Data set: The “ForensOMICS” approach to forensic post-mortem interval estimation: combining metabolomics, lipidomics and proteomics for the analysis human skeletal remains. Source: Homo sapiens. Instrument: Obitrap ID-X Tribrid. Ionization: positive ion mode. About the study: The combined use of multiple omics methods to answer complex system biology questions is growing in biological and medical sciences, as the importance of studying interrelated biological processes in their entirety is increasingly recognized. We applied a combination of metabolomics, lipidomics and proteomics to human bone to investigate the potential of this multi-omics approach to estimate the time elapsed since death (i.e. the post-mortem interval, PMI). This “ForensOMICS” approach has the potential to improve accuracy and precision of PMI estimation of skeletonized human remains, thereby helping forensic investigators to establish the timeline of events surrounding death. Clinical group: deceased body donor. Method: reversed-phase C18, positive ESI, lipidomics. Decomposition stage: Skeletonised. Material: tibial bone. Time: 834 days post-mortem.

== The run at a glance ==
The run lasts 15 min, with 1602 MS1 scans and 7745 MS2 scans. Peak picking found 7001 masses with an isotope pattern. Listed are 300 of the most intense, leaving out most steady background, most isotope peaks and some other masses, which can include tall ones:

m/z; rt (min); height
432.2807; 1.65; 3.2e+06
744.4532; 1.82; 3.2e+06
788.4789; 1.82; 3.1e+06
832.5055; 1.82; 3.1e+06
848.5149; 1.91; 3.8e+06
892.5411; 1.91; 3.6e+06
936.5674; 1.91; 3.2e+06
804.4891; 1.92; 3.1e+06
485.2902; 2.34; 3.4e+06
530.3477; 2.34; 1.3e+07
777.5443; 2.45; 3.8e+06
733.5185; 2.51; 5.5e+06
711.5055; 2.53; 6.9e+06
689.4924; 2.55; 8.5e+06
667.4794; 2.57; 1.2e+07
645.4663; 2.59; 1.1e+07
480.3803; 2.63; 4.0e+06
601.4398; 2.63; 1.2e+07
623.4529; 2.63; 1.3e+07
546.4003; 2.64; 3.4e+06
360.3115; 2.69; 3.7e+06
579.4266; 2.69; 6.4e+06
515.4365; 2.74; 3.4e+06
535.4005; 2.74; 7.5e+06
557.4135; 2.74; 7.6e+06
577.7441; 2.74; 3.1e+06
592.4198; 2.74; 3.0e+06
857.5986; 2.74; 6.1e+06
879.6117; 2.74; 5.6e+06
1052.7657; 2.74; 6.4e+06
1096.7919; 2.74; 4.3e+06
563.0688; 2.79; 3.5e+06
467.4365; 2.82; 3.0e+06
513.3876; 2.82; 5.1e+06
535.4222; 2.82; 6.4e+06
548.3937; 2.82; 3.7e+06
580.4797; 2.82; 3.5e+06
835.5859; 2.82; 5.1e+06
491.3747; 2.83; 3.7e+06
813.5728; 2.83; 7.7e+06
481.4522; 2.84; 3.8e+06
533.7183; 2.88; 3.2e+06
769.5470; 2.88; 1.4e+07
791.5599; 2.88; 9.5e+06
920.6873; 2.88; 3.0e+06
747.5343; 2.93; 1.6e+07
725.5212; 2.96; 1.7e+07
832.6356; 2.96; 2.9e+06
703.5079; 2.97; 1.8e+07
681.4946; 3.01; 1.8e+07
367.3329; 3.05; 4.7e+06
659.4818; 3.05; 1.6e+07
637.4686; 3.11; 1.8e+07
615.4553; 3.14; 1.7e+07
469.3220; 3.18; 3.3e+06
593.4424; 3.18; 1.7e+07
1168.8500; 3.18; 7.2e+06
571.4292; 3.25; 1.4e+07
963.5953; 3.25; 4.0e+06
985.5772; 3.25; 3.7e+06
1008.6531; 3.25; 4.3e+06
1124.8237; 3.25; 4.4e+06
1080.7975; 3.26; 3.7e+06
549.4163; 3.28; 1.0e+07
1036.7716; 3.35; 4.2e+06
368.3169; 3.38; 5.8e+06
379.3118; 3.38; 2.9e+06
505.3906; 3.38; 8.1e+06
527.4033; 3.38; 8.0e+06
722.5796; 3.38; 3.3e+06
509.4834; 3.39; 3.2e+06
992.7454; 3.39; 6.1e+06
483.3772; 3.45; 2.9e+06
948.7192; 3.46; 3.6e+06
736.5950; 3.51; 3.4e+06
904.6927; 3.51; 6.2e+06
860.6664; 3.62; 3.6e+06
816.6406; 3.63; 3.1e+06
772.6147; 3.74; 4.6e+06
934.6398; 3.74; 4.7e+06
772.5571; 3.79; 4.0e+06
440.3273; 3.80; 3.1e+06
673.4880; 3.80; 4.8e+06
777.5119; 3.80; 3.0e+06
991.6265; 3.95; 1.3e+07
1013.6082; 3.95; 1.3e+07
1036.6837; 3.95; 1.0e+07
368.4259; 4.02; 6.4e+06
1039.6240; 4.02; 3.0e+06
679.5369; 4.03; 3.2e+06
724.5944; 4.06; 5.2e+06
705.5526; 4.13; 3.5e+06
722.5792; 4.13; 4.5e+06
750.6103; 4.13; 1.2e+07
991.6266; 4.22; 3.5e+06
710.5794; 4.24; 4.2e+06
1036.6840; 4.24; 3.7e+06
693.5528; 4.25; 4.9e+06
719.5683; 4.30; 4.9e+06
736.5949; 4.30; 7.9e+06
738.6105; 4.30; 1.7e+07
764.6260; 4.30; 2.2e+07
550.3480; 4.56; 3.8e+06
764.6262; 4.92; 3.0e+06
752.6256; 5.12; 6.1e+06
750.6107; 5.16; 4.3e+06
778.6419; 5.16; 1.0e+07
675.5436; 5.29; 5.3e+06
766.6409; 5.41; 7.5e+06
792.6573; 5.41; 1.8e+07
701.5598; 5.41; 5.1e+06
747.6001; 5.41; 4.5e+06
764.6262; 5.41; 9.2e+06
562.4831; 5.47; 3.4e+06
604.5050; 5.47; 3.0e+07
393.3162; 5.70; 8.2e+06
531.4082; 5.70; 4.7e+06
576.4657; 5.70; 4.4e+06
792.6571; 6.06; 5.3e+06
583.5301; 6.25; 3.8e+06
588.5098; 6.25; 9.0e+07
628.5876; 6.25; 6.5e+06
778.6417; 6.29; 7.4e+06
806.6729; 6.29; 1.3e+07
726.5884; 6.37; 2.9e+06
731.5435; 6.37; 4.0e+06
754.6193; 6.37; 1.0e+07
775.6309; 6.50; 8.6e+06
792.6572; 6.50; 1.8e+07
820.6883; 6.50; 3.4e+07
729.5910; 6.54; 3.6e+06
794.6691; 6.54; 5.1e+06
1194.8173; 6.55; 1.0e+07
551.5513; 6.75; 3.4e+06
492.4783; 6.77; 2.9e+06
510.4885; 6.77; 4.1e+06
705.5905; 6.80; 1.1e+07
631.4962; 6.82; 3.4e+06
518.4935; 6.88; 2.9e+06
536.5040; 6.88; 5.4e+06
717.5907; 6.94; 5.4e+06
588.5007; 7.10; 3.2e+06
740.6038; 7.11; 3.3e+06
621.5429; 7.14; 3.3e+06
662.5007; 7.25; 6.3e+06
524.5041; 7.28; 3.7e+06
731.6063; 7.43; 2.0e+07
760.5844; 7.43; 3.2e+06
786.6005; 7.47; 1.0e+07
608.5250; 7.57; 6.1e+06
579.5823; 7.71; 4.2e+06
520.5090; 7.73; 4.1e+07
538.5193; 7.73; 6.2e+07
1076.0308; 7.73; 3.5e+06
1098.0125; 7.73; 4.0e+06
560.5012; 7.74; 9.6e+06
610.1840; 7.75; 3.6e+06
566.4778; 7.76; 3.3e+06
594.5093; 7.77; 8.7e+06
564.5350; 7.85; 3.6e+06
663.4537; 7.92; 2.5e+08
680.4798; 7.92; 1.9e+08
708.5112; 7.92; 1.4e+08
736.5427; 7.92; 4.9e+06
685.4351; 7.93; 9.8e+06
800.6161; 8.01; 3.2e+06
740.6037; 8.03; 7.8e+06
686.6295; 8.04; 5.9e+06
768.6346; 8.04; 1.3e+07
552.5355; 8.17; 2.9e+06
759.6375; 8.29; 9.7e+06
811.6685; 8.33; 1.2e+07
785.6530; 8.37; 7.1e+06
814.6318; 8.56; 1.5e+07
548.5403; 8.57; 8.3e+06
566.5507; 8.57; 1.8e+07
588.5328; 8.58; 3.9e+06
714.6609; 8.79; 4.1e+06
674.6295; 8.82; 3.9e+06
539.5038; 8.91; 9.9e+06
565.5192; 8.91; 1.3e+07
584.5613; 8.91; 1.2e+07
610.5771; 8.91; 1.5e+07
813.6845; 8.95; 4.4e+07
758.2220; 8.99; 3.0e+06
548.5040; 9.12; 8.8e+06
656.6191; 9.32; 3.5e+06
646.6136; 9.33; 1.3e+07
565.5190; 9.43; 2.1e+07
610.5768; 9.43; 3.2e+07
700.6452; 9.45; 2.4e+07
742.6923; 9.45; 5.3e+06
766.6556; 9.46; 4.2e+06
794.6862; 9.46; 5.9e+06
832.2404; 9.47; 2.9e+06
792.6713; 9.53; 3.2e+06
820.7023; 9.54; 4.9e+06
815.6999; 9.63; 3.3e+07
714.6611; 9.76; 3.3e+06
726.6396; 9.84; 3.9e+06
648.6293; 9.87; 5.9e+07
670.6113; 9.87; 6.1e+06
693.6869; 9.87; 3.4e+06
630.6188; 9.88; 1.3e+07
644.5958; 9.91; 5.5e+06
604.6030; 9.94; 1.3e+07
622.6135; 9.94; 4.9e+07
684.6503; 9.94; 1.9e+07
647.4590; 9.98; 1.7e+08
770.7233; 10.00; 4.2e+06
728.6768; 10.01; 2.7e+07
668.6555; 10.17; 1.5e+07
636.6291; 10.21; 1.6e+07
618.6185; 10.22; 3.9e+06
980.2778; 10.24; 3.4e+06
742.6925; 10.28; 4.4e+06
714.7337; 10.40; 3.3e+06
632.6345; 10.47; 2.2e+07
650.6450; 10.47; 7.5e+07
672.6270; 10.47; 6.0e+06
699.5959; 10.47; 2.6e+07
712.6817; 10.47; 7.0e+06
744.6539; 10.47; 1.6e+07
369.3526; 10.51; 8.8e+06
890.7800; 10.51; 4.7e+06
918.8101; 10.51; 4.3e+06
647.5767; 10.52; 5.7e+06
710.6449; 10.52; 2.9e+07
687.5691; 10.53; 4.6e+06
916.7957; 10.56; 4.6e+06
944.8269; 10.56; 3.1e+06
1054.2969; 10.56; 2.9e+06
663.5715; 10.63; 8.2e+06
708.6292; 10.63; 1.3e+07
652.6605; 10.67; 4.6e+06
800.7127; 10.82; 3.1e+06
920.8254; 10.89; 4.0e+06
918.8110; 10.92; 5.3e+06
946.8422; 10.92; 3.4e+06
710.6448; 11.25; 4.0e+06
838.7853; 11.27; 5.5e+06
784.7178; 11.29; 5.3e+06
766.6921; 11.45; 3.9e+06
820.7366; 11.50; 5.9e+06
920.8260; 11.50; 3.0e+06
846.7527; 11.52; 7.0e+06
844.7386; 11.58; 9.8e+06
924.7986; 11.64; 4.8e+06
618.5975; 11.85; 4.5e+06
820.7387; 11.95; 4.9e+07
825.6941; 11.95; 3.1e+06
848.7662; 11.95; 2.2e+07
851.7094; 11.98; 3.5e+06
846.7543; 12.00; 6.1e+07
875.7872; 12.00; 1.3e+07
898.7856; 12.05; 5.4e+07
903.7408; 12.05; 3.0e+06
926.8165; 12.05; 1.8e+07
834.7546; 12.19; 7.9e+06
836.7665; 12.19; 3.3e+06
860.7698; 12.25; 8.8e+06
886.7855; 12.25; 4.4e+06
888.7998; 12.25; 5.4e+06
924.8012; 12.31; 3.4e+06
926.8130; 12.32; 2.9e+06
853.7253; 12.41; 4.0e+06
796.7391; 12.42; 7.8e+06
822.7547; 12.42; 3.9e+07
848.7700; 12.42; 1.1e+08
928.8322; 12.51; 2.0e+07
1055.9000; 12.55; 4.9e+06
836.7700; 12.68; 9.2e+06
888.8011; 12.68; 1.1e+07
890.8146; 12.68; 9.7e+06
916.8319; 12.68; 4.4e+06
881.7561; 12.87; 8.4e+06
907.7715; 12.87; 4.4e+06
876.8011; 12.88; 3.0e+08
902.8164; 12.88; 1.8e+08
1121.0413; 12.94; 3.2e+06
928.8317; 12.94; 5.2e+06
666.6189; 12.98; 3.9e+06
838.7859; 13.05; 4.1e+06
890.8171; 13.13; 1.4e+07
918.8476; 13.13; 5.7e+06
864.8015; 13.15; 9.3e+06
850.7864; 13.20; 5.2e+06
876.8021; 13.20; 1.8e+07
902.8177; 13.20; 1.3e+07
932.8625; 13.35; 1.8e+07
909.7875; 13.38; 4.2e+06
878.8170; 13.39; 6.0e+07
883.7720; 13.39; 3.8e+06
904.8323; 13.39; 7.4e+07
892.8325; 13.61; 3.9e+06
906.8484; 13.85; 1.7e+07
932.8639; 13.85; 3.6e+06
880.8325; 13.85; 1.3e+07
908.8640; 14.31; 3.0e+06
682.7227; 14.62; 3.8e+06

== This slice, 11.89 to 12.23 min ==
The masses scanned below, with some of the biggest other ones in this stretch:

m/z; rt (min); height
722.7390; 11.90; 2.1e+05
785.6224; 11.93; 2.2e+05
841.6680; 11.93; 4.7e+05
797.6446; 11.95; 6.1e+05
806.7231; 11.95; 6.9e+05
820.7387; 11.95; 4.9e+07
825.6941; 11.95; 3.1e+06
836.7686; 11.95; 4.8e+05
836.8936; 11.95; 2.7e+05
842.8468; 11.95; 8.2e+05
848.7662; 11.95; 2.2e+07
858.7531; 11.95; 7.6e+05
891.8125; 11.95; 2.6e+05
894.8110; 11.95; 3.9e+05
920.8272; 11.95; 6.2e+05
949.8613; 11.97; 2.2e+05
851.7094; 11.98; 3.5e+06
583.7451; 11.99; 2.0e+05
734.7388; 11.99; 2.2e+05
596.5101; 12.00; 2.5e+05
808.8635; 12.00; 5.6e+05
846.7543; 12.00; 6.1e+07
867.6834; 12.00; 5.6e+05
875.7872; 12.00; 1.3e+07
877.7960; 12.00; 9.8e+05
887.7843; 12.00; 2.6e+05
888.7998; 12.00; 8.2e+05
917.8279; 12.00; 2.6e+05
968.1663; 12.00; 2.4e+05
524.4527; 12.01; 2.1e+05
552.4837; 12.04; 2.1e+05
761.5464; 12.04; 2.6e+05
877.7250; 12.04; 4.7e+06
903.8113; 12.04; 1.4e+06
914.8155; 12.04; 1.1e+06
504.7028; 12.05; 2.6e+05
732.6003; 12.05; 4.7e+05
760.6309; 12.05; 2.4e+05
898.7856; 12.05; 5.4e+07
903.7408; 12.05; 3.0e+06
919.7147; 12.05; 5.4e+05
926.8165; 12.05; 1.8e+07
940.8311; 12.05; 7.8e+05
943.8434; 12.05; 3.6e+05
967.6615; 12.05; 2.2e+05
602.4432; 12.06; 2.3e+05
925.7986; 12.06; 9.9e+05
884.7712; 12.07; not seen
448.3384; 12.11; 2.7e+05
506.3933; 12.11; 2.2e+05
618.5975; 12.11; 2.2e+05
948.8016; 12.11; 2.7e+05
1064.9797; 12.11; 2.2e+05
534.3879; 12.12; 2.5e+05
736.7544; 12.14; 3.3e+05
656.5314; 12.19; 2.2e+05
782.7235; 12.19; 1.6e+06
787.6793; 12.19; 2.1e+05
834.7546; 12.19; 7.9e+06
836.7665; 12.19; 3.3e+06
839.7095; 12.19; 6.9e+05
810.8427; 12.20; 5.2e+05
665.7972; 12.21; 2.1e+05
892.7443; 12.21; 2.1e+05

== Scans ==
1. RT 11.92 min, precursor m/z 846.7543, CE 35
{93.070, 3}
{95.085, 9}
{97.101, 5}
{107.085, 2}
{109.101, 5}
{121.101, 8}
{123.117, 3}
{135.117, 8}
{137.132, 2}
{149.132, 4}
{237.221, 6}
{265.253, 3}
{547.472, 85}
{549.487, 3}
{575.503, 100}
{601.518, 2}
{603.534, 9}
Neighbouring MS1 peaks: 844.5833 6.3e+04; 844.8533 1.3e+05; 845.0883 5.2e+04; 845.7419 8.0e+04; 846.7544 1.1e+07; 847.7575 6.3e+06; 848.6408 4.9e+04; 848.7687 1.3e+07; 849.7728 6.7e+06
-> [M+NH4]+ of TG 50:3, C53H96O6 (rule-based lipid annotation). Only the total of carbons and double bonds is known.
Fragment ions:
- 603.534 = C39H71O4+
- 575.503 = C37H67O4+
- 547.472 = C35H63O4+
- 237.221 = C16H29O+
- 135.117 = C10H15+
- 121.101 = C9H13+
- 109.101 = C8H13+
- 97.101 = C7H13+
- 95.085 = C7H11+

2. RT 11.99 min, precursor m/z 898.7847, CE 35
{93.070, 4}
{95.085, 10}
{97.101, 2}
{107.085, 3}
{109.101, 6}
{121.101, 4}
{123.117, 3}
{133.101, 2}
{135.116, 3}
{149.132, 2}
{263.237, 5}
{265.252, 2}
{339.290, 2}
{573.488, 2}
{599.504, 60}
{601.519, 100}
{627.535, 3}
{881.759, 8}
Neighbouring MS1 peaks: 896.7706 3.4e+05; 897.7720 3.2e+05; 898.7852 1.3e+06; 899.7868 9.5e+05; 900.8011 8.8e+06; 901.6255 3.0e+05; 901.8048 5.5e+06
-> [M+NH4]+ of TG 54:5, C57H100O6 (rule-based lipid annotation).
Fragment ions:
- 881.759 = C57H101O6+ (loss of NH3)
- 601.519 = C39H69O4+
- 599.504 = C39H67O4+
- 263.237 = C18H31O+
- 109.101 = C8H13+
- 95.085 = C7H11+

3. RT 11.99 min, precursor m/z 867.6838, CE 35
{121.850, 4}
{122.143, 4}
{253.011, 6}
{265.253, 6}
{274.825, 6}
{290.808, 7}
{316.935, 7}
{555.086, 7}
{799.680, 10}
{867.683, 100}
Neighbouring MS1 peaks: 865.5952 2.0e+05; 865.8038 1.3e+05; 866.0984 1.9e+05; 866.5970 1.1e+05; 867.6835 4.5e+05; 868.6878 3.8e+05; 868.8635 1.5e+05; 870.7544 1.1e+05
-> Elutes with scan 1, and the two masses fit one molecule, C53H96O6, as [M+NH4]+ there and [M+K]+ here. That would make the ion C53H96KO6+.

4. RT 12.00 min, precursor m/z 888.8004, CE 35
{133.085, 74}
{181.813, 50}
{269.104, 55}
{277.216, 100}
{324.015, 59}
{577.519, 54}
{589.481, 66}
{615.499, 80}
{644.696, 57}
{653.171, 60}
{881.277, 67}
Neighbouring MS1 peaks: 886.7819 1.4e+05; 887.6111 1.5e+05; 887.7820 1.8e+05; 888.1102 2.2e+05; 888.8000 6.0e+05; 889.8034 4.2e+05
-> Best ion formula, uncertain: C56H106NO6+.

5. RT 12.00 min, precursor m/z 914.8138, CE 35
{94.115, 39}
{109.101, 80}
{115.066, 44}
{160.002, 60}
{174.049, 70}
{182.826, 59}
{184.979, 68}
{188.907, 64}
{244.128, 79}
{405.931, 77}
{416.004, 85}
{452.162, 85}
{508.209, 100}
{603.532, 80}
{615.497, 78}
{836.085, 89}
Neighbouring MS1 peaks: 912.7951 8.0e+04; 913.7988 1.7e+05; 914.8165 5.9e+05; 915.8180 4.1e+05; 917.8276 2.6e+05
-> Best ion formula, uncertain: C58H108NO6+. A better scan would help confirm this. Much of the strong signal is not assigned to this ion.

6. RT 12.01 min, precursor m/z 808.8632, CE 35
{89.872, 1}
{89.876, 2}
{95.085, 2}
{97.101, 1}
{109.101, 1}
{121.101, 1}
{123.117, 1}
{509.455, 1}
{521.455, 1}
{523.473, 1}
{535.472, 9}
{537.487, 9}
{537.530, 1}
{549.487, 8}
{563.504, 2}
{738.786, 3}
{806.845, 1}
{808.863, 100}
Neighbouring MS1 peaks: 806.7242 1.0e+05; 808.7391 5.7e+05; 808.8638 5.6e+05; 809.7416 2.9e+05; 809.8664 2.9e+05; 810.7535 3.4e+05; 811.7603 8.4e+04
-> Low-mass fragments fit 123.117 C9H15+, 121.101 C9H13+, 109.101 C8H13+, 97.101 C7H13+, 95.085 C7H11+. The spectrum may be mixed.

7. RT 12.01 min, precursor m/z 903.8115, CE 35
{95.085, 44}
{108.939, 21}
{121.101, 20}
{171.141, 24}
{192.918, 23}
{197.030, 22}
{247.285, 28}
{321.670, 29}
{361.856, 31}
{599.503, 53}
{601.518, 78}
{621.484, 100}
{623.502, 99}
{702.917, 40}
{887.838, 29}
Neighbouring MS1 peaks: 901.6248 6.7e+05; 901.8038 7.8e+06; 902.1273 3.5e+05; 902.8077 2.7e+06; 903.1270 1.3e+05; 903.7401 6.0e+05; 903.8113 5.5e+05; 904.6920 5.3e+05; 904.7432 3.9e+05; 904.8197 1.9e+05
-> Low-mass fragments fit 121.101 C9H13+, 95.085 C7H11+. The spectrum may be mixed.

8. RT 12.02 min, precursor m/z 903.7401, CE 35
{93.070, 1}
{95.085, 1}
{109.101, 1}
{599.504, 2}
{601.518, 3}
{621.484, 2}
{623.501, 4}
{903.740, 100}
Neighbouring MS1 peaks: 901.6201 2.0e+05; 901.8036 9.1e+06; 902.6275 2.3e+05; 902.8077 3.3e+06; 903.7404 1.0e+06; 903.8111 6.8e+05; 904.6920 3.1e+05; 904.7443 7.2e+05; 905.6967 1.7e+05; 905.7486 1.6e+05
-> Appears at about the same time as scan 2, and the two masses fit one molecule, C57H100O6, as [M+NH4]+ there and [M+Na]+ here. That would make the ion C57H100NaO6+.
Fragment ions:
- 903.740 = precursor
- 599.504 = C39H67O4+
- 109.101 = C8H13+
- 95.085 = C7H11+
- 93.070 = C7H9+

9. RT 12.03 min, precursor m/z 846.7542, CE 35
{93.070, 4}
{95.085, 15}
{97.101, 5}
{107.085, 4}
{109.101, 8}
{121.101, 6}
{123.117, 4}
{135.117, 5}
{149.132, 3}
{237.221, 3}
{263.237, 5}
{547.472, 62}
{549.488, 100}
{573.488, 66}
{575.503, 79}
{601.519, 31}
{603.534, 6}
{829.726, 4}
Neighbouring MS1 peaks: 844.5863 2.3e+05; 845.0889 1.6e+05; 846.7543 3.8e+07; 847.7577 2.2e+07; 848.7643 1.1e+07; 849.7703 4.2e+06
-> Lipid: TG 50:3 (C53H96O6, [M+NH4]+).
Fragment ions:
- 603.534 = C39H71O4+
- 601.519 = C39H69O4+
- 575.503 = C37H67O4+
- 573.488 = C37H65O4+
- 549.488 = C35H65O4+
- 547.472 = C35H63O4+
- 263.237 = C18H31O+
- 135.117 = C10H15+
- 123.117 = C9H15+
- 121.101 = C9H13+
- 109.101 = C8H13+
- 107.085 = C8H11+
- 97.101 = C7H13+
- 95.085 = C7H11+

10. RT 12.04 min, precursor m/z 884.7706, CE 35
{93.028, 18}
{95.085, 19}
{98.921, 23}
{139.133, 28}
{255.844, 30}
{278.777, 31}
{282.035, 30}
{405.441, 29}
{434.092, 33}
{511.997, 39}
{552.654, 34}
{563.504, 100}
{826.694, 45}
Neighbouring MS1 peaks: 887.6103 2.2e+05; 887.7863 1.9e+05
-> Best ion formula, uncertain: C56H102NO6+.

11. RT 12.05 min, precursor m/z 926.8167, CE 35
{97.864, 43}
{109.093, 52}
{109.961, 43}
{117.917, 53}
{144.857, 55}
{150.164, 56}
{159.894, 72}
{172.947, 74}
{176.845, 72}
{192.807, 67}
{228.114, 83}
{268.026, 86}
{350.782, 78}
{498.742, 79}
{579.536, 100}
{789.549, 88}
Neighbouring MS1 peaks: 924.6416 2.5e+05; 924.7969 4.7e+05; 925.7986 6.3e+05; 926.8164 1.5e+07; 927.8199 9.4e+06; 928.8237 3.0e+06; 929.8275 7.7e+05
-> Best ion formula, uncertain: C59H108NO6+. Much of the strong signal is not assigned to this ion.

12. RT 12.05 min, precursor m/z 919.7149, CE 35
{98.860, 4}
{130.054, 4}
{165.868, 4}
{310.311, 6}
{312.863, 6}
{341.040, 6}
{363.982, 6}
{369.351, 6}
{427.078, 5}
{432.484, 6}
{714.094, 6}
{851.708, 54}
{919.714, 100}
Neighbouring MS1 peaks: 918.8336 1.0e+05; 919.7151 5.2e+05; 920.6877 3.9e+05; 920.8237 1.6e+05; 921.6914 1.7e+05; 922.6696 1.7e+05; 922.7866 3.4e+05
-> Comes out with scan 2, and the two masses fit one molecule, C57H100O6, as [M+NH4]+ there and [M+K]+ here. The ion is then C57H100KO6+.
Fragment ions:
- 919.714 = precursor
- 851.708 = C55H95O6+ (loss of C2H5K)
- 369.351 = C27H45+

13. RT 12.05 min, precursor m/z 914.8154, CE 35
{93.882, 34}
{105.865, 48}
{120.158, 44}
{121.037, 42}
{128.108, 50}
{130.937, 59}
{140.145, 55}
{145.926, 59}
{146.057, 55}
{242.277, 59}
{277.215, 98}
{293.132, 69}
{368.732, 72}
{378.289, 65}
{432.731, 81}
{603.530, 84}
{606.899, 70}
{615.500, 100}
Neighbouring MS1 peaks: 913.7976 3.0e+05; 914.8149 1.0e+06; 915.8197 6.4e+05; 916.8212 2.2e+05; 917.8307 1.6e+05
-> Best ion formula, uncertain: C58H108NO6+. Much of the strong signal is not assigned to this ion.

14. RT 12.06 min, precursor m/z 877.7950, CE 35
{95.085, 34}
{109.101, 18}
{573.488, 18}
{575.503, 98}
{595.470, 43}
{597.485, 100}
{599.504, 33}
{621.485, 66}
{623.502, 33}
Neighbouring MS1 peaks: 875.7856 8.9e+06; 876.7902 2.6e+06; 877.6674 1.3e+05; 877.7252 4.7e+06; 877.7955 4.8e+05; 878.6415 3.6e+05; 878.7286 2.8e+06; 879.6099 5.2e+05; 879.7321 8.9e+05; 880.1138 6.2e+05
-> Best ion formula, uncertain: C54H105N2O6+. This ion alone may not settle the call. (p = 0.60) The spectrum may be mixed.
Fragment ions:
- 597.485 = C34H65N2O6+
- 595.470 = C34H63N2O6+
- 575.503 = C37H67O4+
- 109.101 = C8H13+
- 95.085 = C7H11+

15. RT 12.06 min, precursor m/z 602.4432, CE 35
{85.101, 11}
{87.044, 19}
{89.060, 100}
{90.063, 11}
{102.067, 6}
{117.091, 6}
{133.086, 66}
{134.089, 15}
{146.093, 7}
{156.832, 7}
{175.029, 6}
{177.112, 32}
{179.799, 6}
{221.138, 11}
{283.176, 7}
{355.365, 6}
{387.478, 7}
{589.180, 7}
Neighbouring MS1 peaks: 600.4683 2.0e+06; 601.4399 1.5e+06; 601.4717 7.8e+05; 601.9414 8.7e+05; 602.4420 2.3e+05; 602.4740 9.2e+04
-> Low-mass fragments fit 117.091 C6H13O2+, 89.060 C4H9O2+, 87.044 C4H7O2+, 85.101 C6H13+. The spectrum may be mixed.

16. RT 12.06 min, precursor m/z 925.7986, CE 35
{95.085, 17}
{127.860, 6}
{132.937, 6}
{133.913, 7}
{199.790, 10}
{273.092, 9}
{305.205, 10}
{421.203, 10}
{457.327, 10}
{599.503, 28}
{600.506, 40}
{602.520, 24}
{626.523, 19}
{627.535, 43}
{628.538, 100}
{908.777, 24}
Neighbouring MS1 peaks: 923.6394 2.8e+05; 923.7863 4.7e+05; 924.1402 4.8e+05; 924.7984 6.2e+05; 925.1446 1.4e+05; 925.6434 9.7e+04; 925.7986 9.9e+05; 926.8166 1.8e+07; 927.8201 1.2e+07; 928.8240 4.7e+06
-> Best ion formula, uncertain: C58H105N2O6+. This ion alone may not settle the call. (p = 0.79).
Fragment ions:
- 627.535 = C41H71O4+
- 599.503 = C39H67O4+
- 457.327 = C24H45N2O6+
- 95.085 = C7H11+

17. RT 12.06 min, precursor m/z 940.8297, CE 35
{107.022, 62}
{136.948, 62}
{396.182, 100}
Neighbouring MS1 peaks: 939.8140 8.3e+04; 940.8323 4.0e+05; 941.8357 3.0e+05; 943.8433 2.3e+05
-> Best ion formula, uncertain: C60H110NO6+. A better scan would help confirm this.

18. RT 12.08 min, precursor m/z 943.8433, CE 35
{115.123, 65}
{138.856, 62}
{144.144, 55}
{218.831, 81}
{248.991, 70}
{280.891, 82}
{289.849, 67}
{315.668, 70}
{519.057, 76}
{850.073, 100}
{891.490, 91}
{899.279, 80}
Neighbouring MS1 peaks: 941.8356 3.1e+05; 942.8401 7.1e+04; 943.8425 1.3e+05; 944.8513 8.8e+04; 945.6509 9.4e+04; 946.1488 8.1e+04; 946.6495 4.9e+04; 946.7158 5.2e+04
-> Best ion formula, uncertain: C59H111N2O6+. This ion alone may not settle the call. Much of the strong signal is not assigned to this ion.

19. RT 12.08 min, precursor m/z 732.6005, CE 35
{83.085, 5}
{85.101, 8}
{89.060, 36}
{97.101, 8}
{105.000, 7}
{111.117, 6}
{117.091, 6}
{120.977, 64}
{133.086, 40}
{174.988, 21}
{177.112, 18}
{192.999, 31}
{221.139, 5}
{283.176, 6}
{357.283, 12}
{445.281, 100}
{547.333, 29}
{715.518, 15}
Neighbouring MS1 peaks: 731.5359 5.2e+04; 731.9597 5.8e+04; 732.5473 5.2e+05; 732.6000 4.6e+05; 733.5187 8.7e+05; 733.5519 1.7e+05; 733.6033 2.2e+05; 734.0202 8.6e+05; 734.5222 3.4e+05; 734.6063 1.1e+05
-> Low-mass fragments fit 117.091 C6H13O2+, 111.117 C8H15+, 97.101 C7H13+, 89.060 C4H9O2+, 85.101 C6H13+, 83.085 C6H11+. The spectrum may be mixed.

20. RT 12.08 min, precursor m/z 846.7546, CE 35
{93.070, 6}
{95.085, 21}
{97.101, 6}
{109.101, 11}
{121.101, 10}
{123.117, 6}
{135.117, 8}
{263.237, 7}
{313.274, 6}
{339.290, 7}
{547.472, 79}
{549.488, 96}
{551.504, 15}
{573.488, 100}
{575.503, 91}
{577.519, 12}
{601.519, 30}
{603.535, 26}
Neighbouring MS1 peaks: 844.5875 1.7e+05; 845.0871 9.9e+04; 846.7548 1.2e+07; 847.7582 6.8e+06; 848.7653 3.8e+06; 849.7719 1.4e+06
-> Lipid: TG 50:3 (C53H96O6, [M+NH4]+). Sum composition; the individual chains are not resolved.
Fragment ions:
- 603.535 = C39H71O4+
- 601.519 = C39H69O4+
- 577.519 = C37H69O4+
- 575.503 = C37H67O4+
- 573.488 = C37H65O4+
- 551.504 = C35H67O4+
- 549.488 = C35H65O4+
- 547.472 = C35H63O4+
- 339.290 = C21H39O3+
- 313.274 = C19H37O3+
- 263.237 = C18H31O+
- 135.117 = C10H15+
- 123.117 = C9H15+
- 121.101 = C9H13+
- 109.101 = C8H13+
- 97.101 = C7H13+
- 95.085 = C7H11+
- 93.070 = C7H9+

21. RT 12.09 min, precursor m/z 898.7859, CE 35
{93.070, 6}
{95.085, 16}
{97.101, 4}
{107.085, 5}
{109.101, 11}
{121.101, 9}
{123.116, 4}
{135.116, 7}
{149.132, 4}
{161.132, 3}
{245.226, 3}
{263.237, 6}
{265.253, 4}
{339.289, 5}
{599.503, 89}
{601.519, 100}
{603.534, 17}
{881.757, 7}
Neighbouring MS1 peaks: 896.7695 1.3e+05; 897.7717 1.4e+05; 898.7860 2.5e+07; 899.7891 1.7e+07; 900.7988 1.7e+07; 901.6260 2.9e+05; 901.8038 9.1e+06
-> Lipid: TG 54:5 (C57H100O6, [M+NH4]+).
Fragment ions:
- 881.757 = C57H101O6+ (loss of NH3)
- 603.534 = C39H71O4+
- 601.519 = C39H69O4+
- 599.503 = C39H67O4+
- 339.289 = C21H39O3+
- 263.237 = C18H31O+
- 135.116 = C10H15+
- 123.116 = C9H15+
- 121.101 = C9H13+
- 109.101 = C8H13+
- 107.085 = C8H11+
- 97.101 = C7H13+
- 95.085 = C7H11+
- 93.070 = C7H9+

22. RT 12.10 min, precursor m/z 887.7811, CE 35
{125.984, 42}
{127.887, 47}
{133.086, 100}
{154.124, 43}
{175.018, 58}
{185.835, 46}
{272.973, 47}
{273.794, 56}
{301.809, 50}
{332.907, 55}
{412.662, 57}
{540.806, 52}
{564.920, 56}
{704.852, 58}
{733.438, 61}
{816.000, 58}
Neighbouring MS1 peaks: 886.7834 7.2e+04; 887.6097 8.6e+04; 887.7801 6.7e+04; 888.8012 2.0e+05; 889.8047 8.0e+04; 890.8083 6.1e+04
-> Ion formula C55H103N2O6+; adduct and structure open. This ion alone may not settle the call. Much of the strong signal is not assigned to this ion. The spectrum may be mixed.

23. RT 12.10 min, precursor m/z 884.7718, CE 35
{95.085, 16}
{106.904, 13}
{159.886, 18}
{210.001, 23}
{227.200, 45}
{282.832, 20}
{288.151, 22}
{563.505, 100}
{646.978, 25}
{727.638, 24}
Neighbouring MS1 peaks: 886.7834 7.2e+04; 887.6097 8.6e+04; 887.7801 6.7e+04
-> Best ion formula, uncertain: C56H102NO6+.
Fragment ions:
- 563.505 = C36H67O4+
- 288.151 = C21H20O+•
- 227.200 = C14H27O2+
- 95.085 = C7H11+

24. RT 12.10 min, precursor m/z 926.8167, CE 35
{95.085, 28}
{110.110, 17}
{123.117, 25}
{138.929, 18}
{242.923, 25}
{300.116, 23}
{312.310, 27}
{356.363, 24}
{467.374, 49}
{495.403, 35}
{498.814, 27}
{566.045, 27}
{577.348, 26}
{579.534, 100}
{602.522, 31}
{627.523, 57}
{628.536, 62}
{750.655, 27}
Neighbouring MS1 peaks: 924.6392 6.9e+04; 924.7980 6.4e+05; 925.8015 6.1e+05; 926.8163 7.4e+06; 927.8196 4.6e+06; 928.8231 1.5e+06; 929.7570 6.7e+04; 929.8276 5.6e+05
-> Best ion formula, uncertain: C59H108NO6+.

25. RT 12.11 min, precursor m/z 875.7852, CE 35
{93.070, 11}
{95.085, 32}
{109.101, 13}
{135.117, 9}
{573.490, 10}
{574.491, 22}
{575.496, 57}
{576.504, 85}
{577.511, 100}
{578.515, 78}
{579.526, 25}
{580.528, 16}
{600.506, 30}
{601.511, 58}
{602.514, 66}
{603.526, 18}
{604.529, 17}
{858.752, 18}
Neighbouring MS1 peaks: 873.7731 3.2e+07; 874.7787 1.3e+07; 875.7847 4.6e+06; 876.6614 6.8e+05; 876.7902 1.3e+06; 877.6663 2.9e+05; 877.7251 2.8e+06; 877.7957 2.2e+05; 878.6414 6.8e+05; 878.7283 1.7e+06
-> Best ion formula, uncertain: C54H103N2O6+. (p = 0.55).
Candidates for C54H99NO6 [M+NH4]+, with the chance of each:
- CCCCCC=CCC=CCCCCCCCC(=O)OC(COC(=O)CCCCCCCC=CCCCCCCCN)COC(=O)CCCCCCCCCCCCCCC (in silico) (7%)
- CCCCCC=CCC=CCCCCCCCC(=O)OCC(COC(=O)CCCCCCCC=CCCCCCCCN)OC(=O)CCCCCCCCCCCCCCC (in silico) (4%)
- not listed (89%)
Fragment ions:
- 858.752 = C54H100NO6+ (loss of NH3)
- 604.529 = C38H70NO4+
- 602.514 = C38H68NO4+
- 580.528 = C36H70NO4+
- 578.515 = C36H68NO4+
- 135.117 = C10H15+
- 109.101 = C8H13+
- 95.085 = C7H11+
- 93.070 = C7H9+

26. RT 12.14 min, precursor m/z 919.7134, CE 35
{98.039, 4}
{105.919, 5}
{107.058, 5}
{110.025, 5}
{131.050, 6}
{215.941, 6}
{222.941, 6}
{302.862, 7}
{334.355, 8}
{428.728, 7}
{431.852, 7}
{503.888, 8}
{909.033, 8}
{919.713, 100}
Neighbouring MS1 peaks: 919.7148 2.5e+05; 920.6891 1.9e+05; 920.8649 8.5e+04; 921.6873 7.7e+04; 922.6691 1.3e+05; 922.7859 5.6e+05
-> Comes out with scan 2, and together they fit one molecule, C57H100O6, as [M+NH4]+ there and [M+K]+ here. So this ion is probably C57H100KO6+.

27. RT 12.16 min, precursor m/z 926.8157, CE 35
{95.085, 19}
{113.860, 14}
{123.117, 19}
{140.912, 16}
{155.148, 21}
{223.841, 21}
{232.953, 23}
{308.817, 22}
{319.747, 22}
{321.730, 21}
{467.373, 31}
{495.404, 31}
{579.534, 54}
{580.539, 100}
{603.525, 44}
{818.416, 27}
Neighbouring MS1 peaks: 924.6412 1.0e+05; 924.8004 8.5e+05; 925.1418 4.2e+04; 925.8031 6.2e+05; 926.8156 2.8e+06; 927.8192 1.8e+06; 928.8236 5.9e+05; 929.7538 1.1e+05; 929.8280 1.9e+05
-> Best ion formula, uncertain: C59H108NO6+.

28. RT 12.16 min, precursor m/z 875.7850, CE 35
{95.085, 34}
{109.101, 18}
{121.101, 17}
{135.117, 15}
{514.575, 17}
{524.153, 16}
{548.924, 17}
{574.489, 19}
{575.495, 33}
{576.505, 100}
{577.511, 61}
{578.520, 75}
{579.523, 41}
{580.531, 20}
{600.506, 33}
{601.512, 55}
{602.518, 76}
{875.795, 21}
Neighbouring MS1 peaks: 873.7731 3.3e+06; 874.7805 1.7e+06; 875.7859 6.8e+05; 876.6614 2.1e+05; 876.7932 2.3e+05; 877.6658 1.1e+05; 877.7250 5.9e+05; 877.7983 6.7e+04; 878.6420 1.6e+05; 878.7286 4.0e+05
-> Best ion formula, uncertain: C54H103N2O6+.

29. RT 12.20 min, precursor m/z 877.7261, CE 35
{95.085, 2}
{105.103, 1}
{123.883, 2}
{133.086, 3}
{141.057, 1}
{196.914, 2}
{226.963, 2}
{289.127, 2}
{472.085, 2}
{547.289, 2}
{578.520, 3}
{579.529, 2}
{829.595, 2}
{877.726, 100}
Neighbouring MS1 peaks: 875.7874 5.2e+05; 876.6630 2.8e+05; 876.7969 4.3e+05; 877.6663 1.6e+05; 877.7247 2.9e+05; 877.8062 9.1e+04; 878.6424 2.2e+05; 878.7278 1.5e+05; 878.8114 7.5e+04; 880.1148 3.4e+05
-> Best ion formula, uncertain: C57H97O6+. A better scan would help confirm this.

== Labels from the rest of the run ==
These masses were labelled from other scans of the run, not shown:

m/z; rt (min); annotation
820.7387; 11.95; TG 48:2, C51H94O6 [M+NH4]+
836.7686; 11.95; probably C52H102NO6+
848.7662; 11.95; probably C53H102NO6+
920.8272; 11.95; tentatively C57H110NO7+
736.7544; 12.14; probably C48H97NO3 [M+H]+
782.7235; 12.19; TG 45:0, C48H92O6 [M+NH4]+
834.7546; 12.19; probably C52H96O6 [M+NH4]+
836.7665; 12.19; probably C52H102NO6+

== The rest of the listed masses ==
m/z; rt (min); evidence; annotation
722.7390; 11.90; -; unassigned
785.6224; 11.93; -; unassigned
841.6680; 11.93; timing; probably [M+K]+ of the molecule that gives 820.7387 (TG 48:2)
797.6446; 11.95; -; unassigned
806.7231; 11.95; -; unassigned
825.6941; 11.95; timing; probably [M+Na]+ of the molecule that gives 820.7387 (TG 48:2)
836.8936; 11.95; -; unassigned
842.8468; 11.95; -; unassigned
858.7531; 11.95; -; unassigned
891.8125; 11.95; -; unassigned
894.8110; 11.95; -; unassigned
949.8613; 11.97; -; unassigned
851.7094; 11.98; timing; probably [M+Na]+ of the molecule that gives 846.7543 (TG 50:3)
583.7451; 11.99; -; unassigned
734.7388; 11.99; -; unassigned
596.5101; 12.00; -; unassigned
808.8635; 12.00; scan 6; unassigned
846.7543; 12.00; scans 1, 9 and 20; TG 50:3, C53H96O6 [M+NH4]+
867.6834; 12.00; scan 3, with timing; probably [M+K]+ of the molecule that gives 846.7543 (TG 50:3)
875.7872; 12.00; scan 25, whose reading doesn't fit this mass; unassigned
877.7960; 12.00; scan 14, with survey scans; probably an isotope peak of 875.7872, and not the ion that its scan alone suggests
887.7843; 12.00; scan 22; probably C55H103N2O6+ (the spectrum may be mixed)
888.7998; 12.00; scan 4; tentatively C56H106NO6+
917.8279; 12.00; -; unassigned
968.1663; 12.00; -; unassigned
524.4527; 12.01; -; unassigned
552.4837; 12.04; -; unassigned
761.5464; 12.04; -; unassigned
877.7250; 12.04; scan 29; tentatively C57H97O6+
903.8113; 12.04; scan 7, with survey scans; probably an isotope peak of 900.7988
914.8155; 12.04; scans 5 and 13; tentatively C58H108NO6+ (the spectrum may be mixed)
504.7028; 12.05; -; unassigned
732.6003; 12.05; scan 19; unassigned
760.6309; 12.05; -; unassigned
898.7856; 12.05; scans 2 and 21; TG 54:5, C57H100O6 [M+NH4]+
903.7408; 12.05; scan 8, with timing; probably [M+Na]+ of the molecule that gives 898.7856 (TG 54:5)
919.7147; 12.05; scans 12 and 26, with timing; probably [M+K]+ of the molecule that gives 898.7856 (TG 54:5)
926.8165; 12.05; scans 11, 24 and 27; tentatively C59H108NO6+ (the spectrum may be mixed)
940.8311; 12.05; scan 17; tentatively C60H110NO6+
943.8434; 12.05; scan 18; tentatively C59H111N2O6+ (the spectrum may be mixed)
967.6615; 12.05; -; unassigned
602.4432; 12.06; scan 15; unassigned
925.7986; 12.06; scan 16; tentatively C58H105N2O6+
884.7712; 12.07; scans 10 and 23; tentatively C56H102NO6+ (not in the survey scan, so doubtful)
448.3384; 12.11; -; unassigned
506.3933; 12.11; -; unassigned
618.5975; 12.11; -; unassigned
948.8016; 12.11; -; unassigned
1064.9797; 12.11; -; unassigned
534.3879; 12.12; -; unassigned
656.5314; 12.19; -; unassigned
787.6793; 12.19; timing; probably [M+Na]+ of the molecule that gives 782.7235 (TG 45:0)
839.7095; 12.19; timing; probably [M+Na]+ of the molecule that gives 834.7546 (C52H96O6)
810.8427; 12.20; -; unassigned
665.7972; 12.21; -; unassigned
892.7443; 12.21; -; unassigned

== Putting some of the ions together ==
- At 11.95 min, 3 masses probably come from one molecule, TG 48:2 (C51H94O6): 820.7387 [M+NH4]+, 825.6941 [M+Na]+ and 841.6680 [M+K]+.
- At 12.00 min, 3 masses probably come from one molecule, TG 50:3 (C53H96O6): 846.7543 [M+NH4]+, 851.7094 [M+Na]+ and 867.6834 [M+K]+.
- At 12.05 min, 3 masses probably come from one molecule, TG 54:5 (C57H100O6): 898.7856 [M+NH4]+, 903.7408 [M+Na]+ and 919.7147 [M+K]+.
- At 12.19 min, 2 masses probably come from one molecule, TG 45:0 (C48H92O6): 782.7235 [M+NH4]+ and 787.6793 [M+Na]+.
- At 12.19 min, 2 masses probably come from one molecule, C52H96O6: 834.7546 [M+NH4]+ and 839.7095 [M+Na]+.